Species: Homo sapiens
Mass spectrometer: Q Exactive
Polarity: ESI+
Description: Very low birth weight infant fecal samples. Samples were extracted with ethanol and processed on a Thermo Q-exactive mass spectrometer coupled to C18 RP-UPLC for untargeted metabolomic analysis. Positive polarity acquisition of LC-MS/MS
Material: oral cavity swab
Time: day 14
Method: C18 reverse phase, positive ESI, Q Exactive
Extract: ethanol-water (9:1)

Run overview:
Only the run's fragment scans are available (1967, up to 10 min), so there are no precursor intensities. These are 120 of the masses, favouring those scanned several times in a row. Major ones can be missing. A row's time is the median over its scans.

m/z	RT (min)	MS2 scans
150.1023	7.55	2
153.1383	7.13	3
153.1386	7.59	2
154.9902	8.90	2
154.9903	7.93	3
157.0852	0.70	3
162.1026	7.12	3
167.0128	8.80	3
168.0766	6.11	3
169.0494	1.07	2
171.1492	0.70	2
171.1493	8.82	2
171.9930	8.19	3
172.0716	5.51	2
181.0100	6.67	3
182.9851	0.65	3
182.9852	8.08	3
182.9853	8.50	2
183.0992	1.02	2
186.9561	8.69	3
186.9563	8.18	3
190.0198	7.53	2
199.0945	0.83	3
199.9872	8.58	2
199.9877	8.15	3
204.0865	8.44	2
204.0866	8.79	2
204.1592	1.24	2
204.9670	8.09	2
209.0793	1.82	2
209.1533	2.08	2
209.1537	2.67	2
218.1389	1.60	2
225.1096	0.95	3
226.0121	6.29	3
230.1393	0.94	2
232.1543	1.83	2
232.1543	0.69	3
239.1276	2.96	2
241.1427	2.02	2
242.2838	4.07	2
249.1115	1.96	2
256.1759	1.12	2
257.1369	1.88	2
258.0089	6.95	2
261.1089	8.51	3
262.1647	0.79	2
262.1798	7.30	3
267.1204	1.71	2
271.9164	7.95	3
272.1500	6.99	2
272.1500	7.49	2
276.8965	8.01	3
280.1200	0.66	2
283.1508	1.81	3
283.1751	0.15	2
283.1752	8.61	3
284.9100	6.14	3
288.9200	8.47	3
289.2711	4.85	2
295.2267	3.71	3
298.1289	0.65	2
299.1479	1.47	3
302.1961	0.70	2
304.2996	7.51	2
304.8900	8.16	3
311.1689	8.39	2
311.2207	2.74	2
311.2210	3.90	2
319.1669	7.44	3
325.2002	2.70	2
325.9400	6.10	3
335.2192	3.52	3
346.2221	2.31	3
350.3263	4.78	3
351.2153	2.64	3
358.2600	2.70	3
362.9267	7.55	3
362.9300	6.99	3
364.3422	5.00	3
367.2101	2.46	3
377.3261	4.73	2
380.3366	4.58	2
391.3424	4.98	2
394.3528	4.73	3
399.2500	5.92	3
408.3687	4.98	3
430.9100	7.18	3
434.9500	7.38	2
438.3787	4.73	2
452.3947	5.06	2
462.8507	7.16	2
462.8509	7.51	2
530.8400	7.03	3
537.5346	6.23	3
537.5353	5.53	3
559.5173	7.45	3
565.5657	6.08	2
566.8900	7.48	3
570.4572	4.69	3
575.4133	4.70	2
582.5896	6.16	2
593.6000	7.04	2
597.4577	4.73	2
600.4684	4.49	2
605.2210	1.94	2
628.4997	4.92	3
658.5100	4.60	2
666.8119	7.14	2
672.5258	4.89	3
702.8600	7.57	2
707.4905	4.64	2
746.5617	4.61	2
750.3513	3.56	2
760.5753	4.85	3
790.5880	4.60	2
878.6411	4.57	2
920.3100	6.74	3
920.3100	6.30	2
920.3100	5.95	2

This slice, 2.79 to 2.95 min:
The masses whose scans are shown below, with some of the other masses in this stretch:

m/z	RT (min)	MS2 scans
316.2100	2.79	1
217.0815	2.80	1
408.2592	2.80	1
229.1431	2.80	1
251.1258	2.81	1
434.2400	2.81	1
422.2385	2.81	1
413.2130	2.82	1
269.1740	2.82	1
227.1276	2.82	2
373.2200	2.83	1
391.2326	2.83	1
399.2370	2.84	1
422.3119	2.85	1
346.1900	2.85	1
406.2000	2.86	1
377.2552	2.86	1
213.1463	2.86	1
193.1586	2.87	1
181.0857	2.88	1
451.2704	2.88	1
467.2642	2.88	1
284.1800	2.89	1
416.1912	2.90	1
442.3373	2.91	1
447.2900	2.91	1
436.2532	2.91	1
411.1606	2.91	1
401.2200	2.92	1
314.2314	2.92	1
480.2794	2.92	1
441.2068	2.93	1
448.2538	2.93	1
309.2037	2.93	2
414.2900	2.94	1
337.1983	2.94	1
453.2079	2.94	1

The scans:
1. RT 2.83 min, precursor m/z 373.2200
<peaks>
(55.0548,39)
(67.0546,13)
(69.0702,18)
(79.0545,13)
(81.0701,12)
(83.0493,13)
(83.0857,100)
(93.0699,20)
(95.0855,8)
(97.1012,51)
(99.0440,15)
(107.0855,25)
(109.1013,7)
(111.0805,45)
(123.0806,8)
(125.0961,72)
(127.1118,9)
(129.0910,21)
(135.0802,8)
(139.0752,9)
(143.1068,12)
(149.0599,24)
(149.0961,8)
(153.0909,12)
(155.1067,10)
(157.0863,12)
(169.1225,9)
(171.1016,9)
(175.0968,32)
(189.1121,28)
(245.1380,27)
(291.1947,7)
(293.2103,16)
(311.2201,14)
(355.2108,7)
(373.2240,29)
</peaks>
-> Ion C19H33O7+, likely [M+H]+ of C19H32O7; structure open.
Assigned peaks:
373.2240 = precursor
355.2108 = C19H31O6+ loss of H2O
311.2201 = C18H31O4+ loss of CH2O3
293.2103 = C18H29O3+ loss of CH4O4
291.1947 = C18H27O3+
245.1380 = C12H21O5+
189.1121 = C9H17O4+
175.0968 = C8H15O4+
171.1016 = C9H15O3+
169.1225 = C10H17O2+
157.0863 = C8H13O3+
155.1067 = C9H15O2+
153.0909 = C9H13O2+
149.0961 = C10H13O+
149.0599 = C9H9O2+
143.1068 = C8H15O2+
139.0752 = C8H11O2+
135.0802 = C9H11O+
129.0910 = C7H13O2+
127.1118 = C8H15O+
125.0961 = C8H13O+
123.0806 = C8H11O+
111.0805 = C7H11O+
109.1013 = C8H13+
107.0855 = C8H11+
99.0440 = C5H7O2+
97.1012 = C7H13+
95.0855 = C7H11+
93.0699 = C7H9+
83.0857 = C6H11+
83.0493 = C5H7O+
81.0701 = C6H9+
79.0545 = C6H7+
69.0702 = C5H9+
67.0546 = C5H7+
55.0548 = C4H7+

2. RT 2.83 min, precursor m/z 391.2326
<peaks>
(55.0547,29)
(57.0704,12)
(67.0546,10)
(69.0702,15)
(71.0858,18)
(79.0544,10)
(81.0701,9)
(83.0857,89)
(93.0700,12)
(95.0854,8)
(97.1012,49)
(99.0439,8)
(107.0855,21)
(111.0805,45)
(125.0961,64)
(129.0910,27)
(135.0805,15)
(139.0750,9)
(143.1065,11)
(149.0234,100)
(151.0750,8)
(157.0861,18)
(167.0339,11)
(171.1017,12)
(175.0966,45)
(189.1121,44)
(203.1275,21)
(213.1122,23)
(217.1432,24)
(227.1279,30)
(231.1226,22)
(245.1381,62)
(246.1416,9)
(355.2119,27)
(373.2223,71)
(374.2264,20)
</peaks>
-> Best ion formula, uncertain: C19H35O8+.
Assigned peaks:
373.2223 = C19H33O7+ loss of H2O
355.2119 = C19H31O6+ loss of 2 H2O
245.1381 = C12H21O5+
231.1226 = C11H19O5+
227.1279 = C12H19O4+
217.1432 = C11H21O4+
213.1122 = C11H17O4+
203.1275 = C10H19O4+
189.1121 = C9H17O4+
175.0966 = C8H15O4+
171.1017 = C9H15O3+
167.0339 = C8H7O4+
157.0861 = C8H13O3+
151.0750 = C9H11O2+
149.0234 = C8H5O3+
143.1065 = C8H15O2+
139.0750 = C8H11O2+
135.0805 = C9H11O+
129.0910 = C7H13O2+
125.0961 = C8H13O+
111.0805 = C7H11O+
107.0855 = C8H11+
99.0439 = C5H7O2+
97.1012 = C7H13+
95.0854 = C7H11+
93.0700 = C7H9+
83.0857 = C6H11+
81.0701 = C6H9+
79.0544 = C6H7+
71.0858 = C5H11+
69.0702 = C5H9+
67.0546 = C5H7+
57.0704 = C4H9+
55.0547 = C4H7+

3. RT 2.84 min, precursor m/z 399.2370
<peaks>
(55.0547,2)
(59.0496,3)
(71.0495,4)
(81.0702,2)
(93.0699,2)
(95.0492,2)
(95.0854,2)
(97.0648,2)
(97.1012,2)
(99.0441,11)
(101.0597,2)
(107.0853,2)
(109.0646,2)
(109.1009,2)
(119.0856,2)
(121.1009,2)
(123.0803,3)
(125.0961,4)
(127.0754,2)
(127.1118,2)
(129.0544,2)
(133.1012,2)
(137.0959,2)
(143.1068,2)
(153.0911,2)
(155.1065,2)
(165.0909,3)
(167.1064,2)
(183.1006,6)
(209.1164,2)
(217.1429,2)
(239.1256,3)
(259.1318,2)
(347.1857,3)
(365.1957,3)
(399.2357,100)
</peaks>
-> Ion C19H36NaO7+, likely [M+Na]+ of C19H36O7; structure open. This scan alone may not settle the call.
Assigned peaks:
399.2357 = precursor
239.1256 = C11H20NaO4+
217.1429 = C11H21O4+
209.1164 = C12H17O3+
183.1006 = C10H15O3+
167.1064 = C10H15O2+
165.0909 = C10H13O2+
155.1065 = C9H15O2+
153.0911 = C9H13O2+
143.1068 = C8H15O2+
137.0959 = C9H13O+
133.1012 = C10H13+
129.0544 = C6H9O3+
127.1118 = C8H15O+
127.0754 = C7H11O2+
125.0961 = C8H13O+
123.0803 = C8H11O+
121.1009 = C9H13+
119.0856 = C9H11+
109.1009 = C8H13+
109.0646 = C7H9O+
107.0853 = C8H11+
101.0597 = C5H9O2+
99.0441 = C5H7O2+
97.1012 = C7H13+
97.0648 = C6H9O+
95.0854 = C7H11+
95.0492 = C6H7O+
93.0699 = C7H9+
81.0702 = C6H9+
71.0495 = C4H7O+
59.0496 = C3H7O+
55.0547 = C4H7+

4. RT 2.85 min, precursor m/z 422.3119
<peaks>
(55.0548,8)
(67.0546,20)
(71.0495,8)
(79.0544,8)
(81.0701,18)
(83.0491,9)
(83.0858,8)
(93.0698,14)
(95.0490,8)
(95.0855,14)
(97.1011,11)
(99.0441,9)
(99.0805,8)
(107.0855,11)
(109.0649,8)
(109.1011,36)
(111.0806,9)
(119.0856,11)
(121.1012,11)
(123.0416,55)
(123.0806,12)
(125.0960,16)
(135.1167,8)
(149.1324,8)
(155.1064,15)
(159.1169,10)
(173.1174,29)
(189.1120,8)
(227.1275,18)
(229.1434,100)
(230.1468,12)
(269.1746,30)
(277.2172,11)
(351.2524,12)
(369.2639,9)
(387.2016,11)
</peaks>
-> Probably MG 18:1;O3, C21H40O7, as [M+NH4]+.
Assigned peaks:
369.2639 = C21H37O5+ loss of 2 H2O + NH3
351.2524 = C21H35O4+
277.2172 = C18H29O2+
229.1434 = C12H21O4+
227.1275 = C12H19O4+
189.1120 = C9H17O4+
173.1174 = C9H17O3+
159.1169 = C12H15+
155.1064 = C9H15O2+
149.1324 = C11H17+
135.1167 = C10H15+
125.0960 = C8H13O+
123.0806 = C8H11O+
121.1012 = C9H13+
119.0856 = C9H11+
111.0806 = C7H11O+
109.1011 = C8H13+
109.0649 = C7H9O+
107.0855 = C8H11+
99.0805 = C6H11O+
99.0441 = C5H7O2+
97.1011 = C7H13+
95.0855 = C7H11+
95.0490 = C6H7O+
93.0698 = C7H9+
83.0858 = C6H11+
83.0491 = C5H7O+
81.0701 = C6H9+
79.0544 = C6H7+
71.0495 = C4H7O+
67.0546 = C5H7+
55.0548 = C4H7+

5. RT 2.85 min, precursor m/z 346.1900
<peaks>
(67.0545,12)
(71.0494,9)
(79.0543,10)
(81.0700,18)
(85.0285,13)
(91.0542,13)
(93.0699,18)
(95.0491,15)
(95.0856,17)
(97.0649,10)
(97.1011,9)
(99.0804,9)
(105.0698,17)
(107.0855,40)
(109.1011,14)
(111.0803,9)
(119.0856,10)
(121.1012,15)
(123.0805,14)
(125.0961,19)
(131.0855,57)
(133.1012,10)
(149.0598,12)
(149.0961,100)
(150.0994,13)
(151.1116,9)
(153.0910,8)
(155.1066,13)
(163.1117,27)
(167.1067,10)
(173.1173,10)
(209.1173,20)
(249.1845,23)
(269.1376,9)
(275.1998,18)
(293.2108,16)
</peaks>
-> Small ions: 133.1012 C10H13+, 131.0855 C10H11+, 121.1012 C9H13+, 119.0856 C9H11+, 109.1011 C8H13+, 107.0855 C8H11+, 105.0698 C8H9+, 97.1011 C7H13+, 95.0856 C7H11+, 93.0699 C7H9+, 91.0542 C7H7+, 85.0285 C4H5O2+, 81.0700 C6H9+, 79.0543 C6H7+, 67.0545 C5H7+. No formula scored well. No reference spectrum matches.

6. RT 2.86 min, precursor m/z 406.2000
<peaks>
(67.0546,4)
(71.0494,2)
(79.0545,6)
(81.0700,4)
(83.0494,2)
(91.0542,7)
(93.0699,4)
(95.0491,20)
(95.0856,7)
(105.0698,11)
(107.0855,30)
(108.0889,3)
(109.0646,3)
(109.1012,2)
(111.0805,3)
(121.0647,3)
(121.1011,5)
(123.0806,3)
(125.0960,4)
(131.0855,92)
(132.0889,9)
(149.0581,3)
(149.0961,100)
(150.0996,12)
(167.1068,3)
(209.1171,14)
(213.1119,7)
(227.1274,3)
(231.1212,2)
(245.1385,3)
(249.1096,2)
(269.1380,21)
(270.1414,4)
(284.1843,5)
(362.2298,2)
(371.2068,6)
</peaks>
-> Small ions: 131.0855 C10H11+, 107.0855 C8H11+, 105.0698 C8H9+, 95.0856 C7H11+, 91.0542 C7H7+, 79.0545 C6H7+. Candidate ion formulas, none certain: C17H32N3O6S+ 0.09. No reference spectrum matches.

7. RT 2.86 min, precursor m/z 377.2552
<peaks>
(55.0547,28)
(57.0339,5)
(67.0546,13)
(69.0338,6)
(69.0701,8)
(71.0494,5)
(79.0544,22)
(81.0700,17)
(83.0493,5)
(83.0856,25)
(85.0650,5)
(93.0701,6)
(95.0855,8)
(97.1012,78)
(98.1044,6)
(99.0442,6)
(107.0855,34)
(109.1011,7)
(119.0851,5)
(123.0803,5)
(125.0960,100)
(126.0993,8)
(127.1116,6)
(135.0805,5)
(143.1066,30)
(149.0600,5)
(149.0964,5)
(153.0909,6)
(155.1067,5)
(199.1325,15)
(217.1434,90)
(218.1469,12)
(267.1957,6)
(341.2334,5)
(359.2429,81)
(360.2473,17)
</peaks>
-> Comes out with scan 3, and the two masses fit one molecule, C19H36O7, as [M+Na]+ there and [M+H]+ here. That would make the ion C19H37O7+.
Assigned peaks:
359.2429 = C19H35O6+ loss of H2O
341.2334 = C19H33O5+ loss of 2 H2O
267.1957 = C16H27O3+
217.1434 = C11H21O4+
199.1325 = C11H19O3+
155.1067 = C9H15O2+
153.0909 = C9H13O2+
149.0964 = C10H13O+
149.0600 = C9H9O2+
143.1066 = C8H15O2+
135.0805 = C9H11O+
127.1116 = C8H15O+
125.0960 = C8H13O+
123.0803 = C8H11O+
119.0851 = C9H11+
109.1011 = C8H13+
107.0855 = C8H11+
99.0442 = C5H7O2+
97.1012 = C7H13+
95.0855 = C7H11+
93.0701 = C7H9+
85.0650 = C5H9O+
83.0856 = C6H11+
83.0493 = C5H7O+
81.0700 = C6H9+
79.0544 = C6H7+
71.0494 = C4H7O+
69.0701 = C5H9+
69.0338 = C4H5O+
67.0546 = C5H7+
57.0339 = C3H5O+
55.0547 = C4H7+

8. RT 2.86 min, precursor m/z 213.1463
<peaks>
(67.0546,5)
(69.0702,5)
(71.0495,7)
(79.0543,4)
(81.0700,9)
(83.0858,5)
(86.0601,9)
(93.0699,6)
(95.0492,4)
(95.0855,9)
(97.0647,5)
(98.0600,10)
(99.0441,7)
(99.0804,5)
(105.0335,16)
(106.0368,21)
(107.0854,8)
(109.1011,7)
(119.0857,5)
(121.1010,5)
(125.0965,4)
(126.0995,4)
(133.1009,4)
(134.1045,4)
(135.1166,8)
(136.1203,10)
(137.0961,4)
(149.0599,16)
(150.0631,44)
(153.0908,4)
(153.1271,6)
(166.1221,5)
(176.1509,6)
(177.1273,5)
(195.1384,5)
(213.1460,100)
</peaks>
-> Best ion formula, uncertain: C10H22NaO3+. This ion alone may not settle the call.

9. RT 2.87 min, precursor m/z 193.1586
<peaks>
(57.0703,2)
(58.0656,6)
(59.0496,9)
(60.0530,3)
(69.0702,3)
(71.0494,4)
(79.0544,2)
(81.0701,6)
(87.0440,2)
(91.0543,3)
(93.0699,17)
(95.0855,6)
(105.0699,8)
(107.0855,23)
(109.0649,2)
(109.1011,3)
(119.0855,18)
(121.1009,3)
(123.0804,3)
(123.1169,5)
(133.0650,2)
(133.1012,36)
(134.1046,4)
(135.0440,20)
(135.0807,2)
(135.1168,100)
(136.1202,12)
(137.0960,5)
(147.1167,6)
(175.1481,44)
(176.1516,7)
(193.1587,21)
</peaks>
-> Ion C13H21O+, likely [M+H]+ of C13H20O; structure open.
Assigned peaks:
193.1587 = precursor
175.1481 = C13H19+ loss of H2O
147.1167 = C11H15+ loss of C2H6O
137.0960 = C9H13O+ loss of C4H8
135.1168 = C10H15+ loss of C3H6O
133.1012 = C10H13+ loss of C3H8O
123.1169 = C9H15+ loss of C4H6O
119.0855 = C9H11+ loss of C4H10O
107.0855 = C8H11+ loss of C5H10O
105.0699 = C8H9+ loss of C5H12O
95.0855 = C7H11+ loss of C6H10O
93.0699 = C7H9+
81.0701 = C6H9+
59.0496 = C3H7O+
Possible structures for C13H20O [M+H]+ (probability):
Ionone, CC(=O)C=CC1C(C)=CCCC1(C)C 0.10
1-(3-methyl-6-prop-1-en-2-ylcyclohex-2-en-1-yl)propan-2-one, C=C(C)C1CCC(C)=CC1CC(C)=O 0.05
pseudoionone, CC(=O)C=CC=C(C)CCC=C(C)C 0.04
something else 0.81

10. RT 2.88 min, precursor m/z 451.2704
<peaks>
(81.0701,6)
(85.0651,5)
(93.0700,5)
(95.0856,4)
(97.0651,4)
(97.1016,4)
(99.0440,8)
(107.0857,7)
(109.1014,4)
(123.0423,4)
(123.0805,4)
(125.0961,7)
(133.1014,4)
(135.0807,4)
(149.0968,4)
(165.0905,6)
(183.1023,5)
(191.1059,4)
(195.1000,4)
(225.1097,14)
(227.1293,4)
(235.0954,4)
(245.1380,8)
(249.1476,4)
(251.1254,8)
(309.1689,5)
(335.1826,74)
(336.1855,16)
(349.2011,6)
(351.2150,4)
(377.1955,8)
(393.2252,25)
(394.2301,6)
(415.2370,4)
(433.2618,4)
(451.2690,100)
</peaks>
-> Best ion formula, uncertain: C25H39O7+. This scan alone may not settle the call.

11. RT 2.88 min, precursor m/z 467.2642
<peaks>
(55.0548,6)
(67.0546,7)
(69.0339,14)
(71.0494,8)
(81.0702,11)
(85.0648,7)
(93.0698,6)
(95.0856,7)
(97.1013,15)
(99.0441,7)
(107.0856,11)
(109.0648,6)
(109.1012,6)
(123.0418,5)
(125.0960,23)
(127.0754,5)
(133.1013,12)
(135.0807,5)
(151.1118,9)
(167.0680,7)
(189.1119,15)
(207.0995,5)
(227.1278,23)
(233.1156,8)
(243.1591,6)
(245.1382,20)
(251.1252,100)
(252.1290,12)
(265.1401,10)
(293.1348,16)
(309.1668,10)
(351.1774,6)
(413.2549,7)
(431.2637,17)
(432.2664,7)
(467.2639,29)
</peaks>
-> Small ions: 133.1013 C10H13+, 109.1012 C8H13+, 107.0856 C8H11+, 97.1013 C7H13+, 95.0856 C7H11+, 93.0698 C7H9+, 81.0702 C6H9+, 67.0546 C5H7+, 55.0548 C4H7+. No formula scored well. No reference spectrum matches.

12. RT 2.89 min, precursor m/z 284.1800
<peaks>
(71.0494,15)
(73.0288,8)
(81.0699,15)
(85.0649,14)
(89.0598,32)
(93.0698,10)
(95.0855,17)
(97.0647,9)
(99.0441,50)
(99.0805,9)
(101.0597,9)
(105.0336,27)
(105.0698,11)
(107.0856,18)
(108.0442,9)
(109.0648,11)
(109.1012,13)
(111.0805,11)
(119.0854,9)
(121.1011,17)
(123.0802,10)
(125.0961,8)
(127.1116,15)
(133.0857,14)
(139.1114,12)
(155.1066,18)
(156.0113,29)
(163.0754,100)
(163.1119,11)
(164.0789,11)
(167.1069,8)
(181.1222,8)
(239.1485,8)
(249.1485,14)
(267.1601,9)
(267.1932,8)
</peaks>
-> Small ions: 121.1011 C9H13+, 119.0854 C9H11+, 109.1012 C8H13+, 107.0856 C8H11+, 105.0698 C8H9+, 95.0855 C7H11+, 93.0698 C7H9+, 89.0598 C4H9O2+, 81.0699 C6H9+, 73.0288 C3H5O2+. Commonly read as 89.0598 (polyethylene glycol unit), though other structures fit. No formula scored well. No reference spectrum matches.

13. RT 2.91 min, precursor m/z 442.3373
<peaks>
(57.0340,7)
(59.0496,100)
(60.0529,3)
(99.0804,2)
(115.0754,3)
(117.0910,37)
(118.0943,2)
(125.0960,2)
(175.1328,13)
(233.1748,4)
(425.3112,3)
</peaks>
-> [M+NH4]+ of C21H44O8, probably PPG (7), CC(O)COC(C)COC(C)COC(C)COC(C)COC(C)COC(C)CO. Class: Organooxygen compounds.
Assigned peaks:
175.1328 = C9H19O3+
117.0910 = C6H13O2+
59.0496 = C3H7O+
57.0340 = C3H5O+
Possible structures for C21H44O8 [M+NH4]+ (probability):
PPG (7), CC(O)COC(C)COC(C)COC(C)COC(C)COC(C)COC(C)CO 0.86
CC(O)COCC(C)OCC(C)OCC(C)OCC(C)OCC(C)OCC(C)O 0.03
something else 0.11

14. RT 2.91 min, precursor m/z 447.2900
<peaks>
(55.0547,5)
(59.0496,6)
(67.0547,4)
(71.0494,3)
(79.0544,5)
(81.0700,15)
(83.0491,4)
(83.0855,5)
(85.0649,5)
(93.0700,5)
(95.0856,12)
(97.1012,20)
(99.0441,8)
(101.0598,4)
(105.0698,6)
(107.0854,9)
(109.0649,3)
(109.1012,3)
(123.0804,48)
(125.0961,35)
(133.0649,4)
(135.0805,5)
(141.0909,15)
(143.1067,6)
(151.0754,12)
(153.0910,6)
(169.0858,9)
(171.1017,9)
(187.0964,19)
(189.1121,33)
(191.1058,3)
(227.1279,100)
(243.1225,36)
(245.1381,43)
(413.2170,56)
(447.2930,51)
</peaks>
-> Elutes with scan 13, and together they fit one molecule, C21H44O8, as [M+NH4]+ there and [M+Na]+ here. The ion is then C21H44NaO8+.
Assigned peaks:
447.2930 = precursor
245.1381 = C12H21O5+
243.1225 = C12H19O5+
227.1279 = C12H19O4+
189.1121 = C9H17O4+
187.0964 = C9H15O4+
171.1017 = C9H15O3+
169.0858 = C9H13O3+
153.0910 = C9H13O2+
151.0754 = C9H11O2+
143.1067 = C8H15O2+
141.0909 = C8H13O2+
135.0805 = C9H11O+
125.0961 = C8H13O+
123.0804 = C8H11O+
107.0854 = C8H11+
105.0698 = C8H9+
99.0441 = C5H7O2+
97.1012 = C7H13+
95.0856 = C7H11+
93.0700 = C7H9+
85.0649 = C5H9O+
83.0855 = C6H11+
83.0491 = C5H7O+
81.0700 = C6H9+
79.0544 = C6H7+
59.0496 = C3H7O+
55.0547 = C4H7+

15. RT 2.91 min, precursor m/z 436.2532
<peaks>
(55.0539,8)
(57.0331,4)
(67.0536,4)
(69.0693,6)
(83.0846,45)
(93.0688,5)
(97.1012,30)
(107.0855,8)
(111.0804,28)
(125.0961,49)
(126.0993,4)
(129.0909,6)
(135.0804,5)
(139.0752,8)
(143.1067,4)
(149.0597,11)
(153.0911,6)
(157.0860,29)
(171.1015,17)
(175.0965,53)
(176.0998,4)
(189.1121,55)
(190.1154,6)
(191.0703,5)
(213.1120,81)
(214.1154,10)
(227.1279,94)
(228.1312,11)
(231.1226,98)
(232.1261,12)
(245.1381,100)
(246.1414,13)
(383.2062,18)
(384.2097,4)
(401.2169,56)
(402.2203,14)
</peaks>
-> Best ion formula, uncertain: C20H38NO9+.
Assigned peaks:
401.2169 = C20H33O8+ loss of H2O + NH3
383.2062 = C20H31O7+ loss of 2 H2O + NH3
245.1381 = C12H21O5+
231.1226 = C11H19O5+
227.1279 = C12H19O4+
213.1120 = C11H17O4+
191.0703 = C11H11O3+
189.1121 = C9H17O4+
175.0965 = C8H15O4+
171.1015 = C9H15O3+
157.0860 = C8H13O3+
153.0911 = C9H13O2+
149.0597 = C9H9O2+
139.0752 = C8H11O2+
135.0804 = C9H11O+
129.0909 = C7H13O2+
125.0961 = C8H13O+
111.0804 = C7H11O+
107.0855 = C8H11+
97.1012 = C7H13+
93.0688 = C7H9+
83.0846 = C6H11+
69.0693 = C5H9+
55.0539 = C4H7+

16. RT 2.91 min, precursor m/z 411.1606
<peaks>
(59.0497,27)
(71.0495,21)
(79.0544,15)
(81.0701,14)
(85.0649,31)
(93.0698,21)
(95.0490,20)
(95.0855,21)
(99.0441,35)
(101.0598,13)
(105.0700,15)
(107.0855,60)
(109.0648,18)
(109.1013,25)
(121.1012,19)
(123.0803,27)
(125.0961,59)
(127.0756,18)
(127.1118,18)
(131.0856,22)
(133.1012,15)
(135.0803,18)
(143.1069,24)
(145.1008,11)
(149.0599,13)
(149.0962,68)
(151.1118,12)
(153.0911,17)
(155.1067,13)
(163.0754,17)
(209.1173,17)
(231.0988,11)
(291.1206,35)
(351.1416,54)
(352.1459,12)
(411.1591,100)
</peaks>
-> Mass differences fit C2H4O2 to 351.1416, C6H12O6 to 231.0988. Small ions: 145.1008 C11H13+, 133.1012 C10H13+, 131.0856 C10H11+, 121.1012 C9H13+, 109.1013 C8H13+, 107.0855 C8H11+, 105.0700 C8H9+, 95.0855 C7H11+, 93.0698 C7H9+, 81.0701 C6H9+, 79.0544 C6H7+, 59.0497 C3H7O+. Candidate ion formulas, none certain: C15H27N2O11+ 0.32. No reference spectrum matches.

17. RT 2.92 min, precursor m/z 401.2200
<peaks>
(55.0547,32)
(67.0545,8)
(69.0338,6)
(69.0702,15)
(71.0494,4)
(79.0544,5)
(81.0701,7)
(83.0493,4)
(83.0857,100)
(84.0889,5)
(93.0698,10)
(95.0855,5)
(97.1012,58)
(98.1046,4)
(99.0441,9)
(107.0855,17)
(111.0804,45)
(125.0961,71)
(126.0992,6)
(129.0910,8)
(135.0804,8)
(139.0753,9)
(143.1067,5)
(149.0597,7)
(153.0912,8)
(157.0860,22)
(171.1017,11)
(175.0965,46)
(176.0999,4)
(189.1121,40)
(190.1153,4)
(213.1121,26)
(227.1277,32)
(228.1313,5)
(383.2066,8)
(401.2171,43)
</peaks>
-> Best ion formula, uncertain: C20H33O8+.
Assigned peaks:
401.2171 = precursor
383.2066 = C20H31O7+ loss of H2O
227.1277 = C12H19O4+
213.1121 = C11H17O4+
189.1121 = C9H17O4+
175.0965 = C8H15O4+
171.1017 = C9H15O3+
157.0860 = C8H13O3+
153.0912 = C9H13O2+
149.0597 = C9H9O2+
143.1067 = C8H15O2+
139.0753 = C8H11O2+
135.0804 = C9H11O+
129.0910 = C7H13O2+
125.0961 = C8H13O+
111.0804 = C7H11O+
107.0855 = C8H11+
99.0441 = C5H7O2+
97.1012 = C7H13+
95.0855 = C7H11+
93.0698 = C7H9+
83.0857 = C6H11+
83.0493 = C5H7O+
81.0701 = C6H9+
79.0544 = C6H7+
69.0702 = C5H9+
69.0338 = C4H5O+
67.0545 = C5H7+
55.0547 = C4H7+

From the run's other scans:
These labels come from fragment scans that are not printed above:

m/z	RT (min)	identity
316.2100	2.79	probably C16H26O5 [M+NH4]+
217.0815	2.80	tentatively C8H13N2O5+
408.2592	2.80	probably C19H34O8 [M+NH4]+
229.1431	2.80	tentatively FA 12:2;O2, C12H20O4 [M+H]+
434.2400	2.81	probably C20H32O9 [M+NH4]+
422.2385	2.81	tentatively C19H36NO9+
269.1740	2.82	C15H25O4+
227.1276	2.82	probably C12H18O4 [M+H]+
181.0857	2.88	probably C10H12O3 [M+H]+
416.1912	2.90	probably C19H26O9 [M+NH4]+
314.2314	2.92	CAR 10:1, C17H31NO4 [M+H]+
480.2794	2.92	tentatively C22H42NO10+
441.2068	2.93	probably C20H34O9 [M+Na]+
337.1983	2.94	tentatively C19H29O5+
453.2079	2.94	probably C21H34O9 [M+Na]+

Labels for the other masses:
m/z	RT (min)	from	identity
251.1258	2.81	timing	probably [M+Na]+ of the molecule that gives 229.1431 (tentatively FA 12:2;O2)
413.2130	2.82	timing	probably [M+Na]+ of the molecule that gives 408.2592 (C19H34O8)
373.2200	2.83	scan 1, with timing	probably [M+H-H2O]+ of the molecule that gives 408.2592 (C19H34O8)
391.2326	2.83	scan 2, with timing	probably [M+H]+ of the molecule that gives 408.2592 (C19H34O8)
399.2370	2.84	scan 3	probably C19H36O7 [M+Na]+
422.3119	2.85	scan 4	likely MG 18:1;O3, C21H40O7 [M+NH4]+
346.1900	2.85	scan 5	unlabelled
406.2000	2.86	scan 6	unlabelled
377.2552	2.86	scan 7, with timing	probably [M+H]+ of the molecule that gives 399.2370 (C19H36O7)
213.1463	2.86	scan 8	tentatively C10H22NaO3+
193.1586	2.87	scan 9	probably C13H20O [M+H]+
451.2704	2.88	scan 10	tentatively C25H39O7+
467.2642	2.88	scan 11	unlabelled
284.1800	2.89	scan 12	unlabelled
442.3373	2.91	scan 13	likely PPG (7), C21H44O8 [M+NH4]+, usually a lab contaminant
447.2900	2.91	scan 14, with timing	probably [M+Na]+ of the molecule that gives 442.3373 (likely PPG (7)), usually a lab contaminant
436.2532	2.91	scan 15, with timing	probably [M+NH4]+ of the molecule that gives 441.2068 (C20H34O9)
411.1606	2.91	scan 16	unlabelled
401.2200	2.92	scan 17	tentatively C20H33O8+
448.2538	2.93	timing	probably [M+NH4]+ of the molecule that gives 453.2079 (C21H34O9)
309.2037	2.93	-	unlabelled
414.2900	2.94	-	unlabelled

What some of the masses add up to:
- At 2.80 min, 4 masses probably come from one molecule, C19H34O8: 408.2592 [M+NH4]+, 391.2326 [M+H]+, 413.2130 [M+Na]+ and 373.2200 [M+H-H2O]+.
- At 2.80 min, 2 masses probably come from one molecule, tentatively FA 12:2;O2 (C12H20O4): 229.1431 [M+H]+ and 251.1258 [M+Na]+.
- At 2.84 min, 2 masses probably come from one molecule, C19H36O7: 399.2370 [M+Na]+ and 377.2552 [M+H]+.
- At 2.91 min, 2 masses probably come from one molecule, likely PPG (7) (C21H44O8), usually a lab contaminant: 442.3373 [M+NH4]+ and 447.2900 [M+Na]+.
- At 2.93 min, 2 masses probably come from one molecule, C20H34O9: 441.2068 [M+Na]+ and 436.2532 [M+NH4]+.
- At 2.94 min, 2 masses probably come from one molecule, C21H34O9: 453.2079 [M+Na]+ and 448.2538 [M+NH4]+.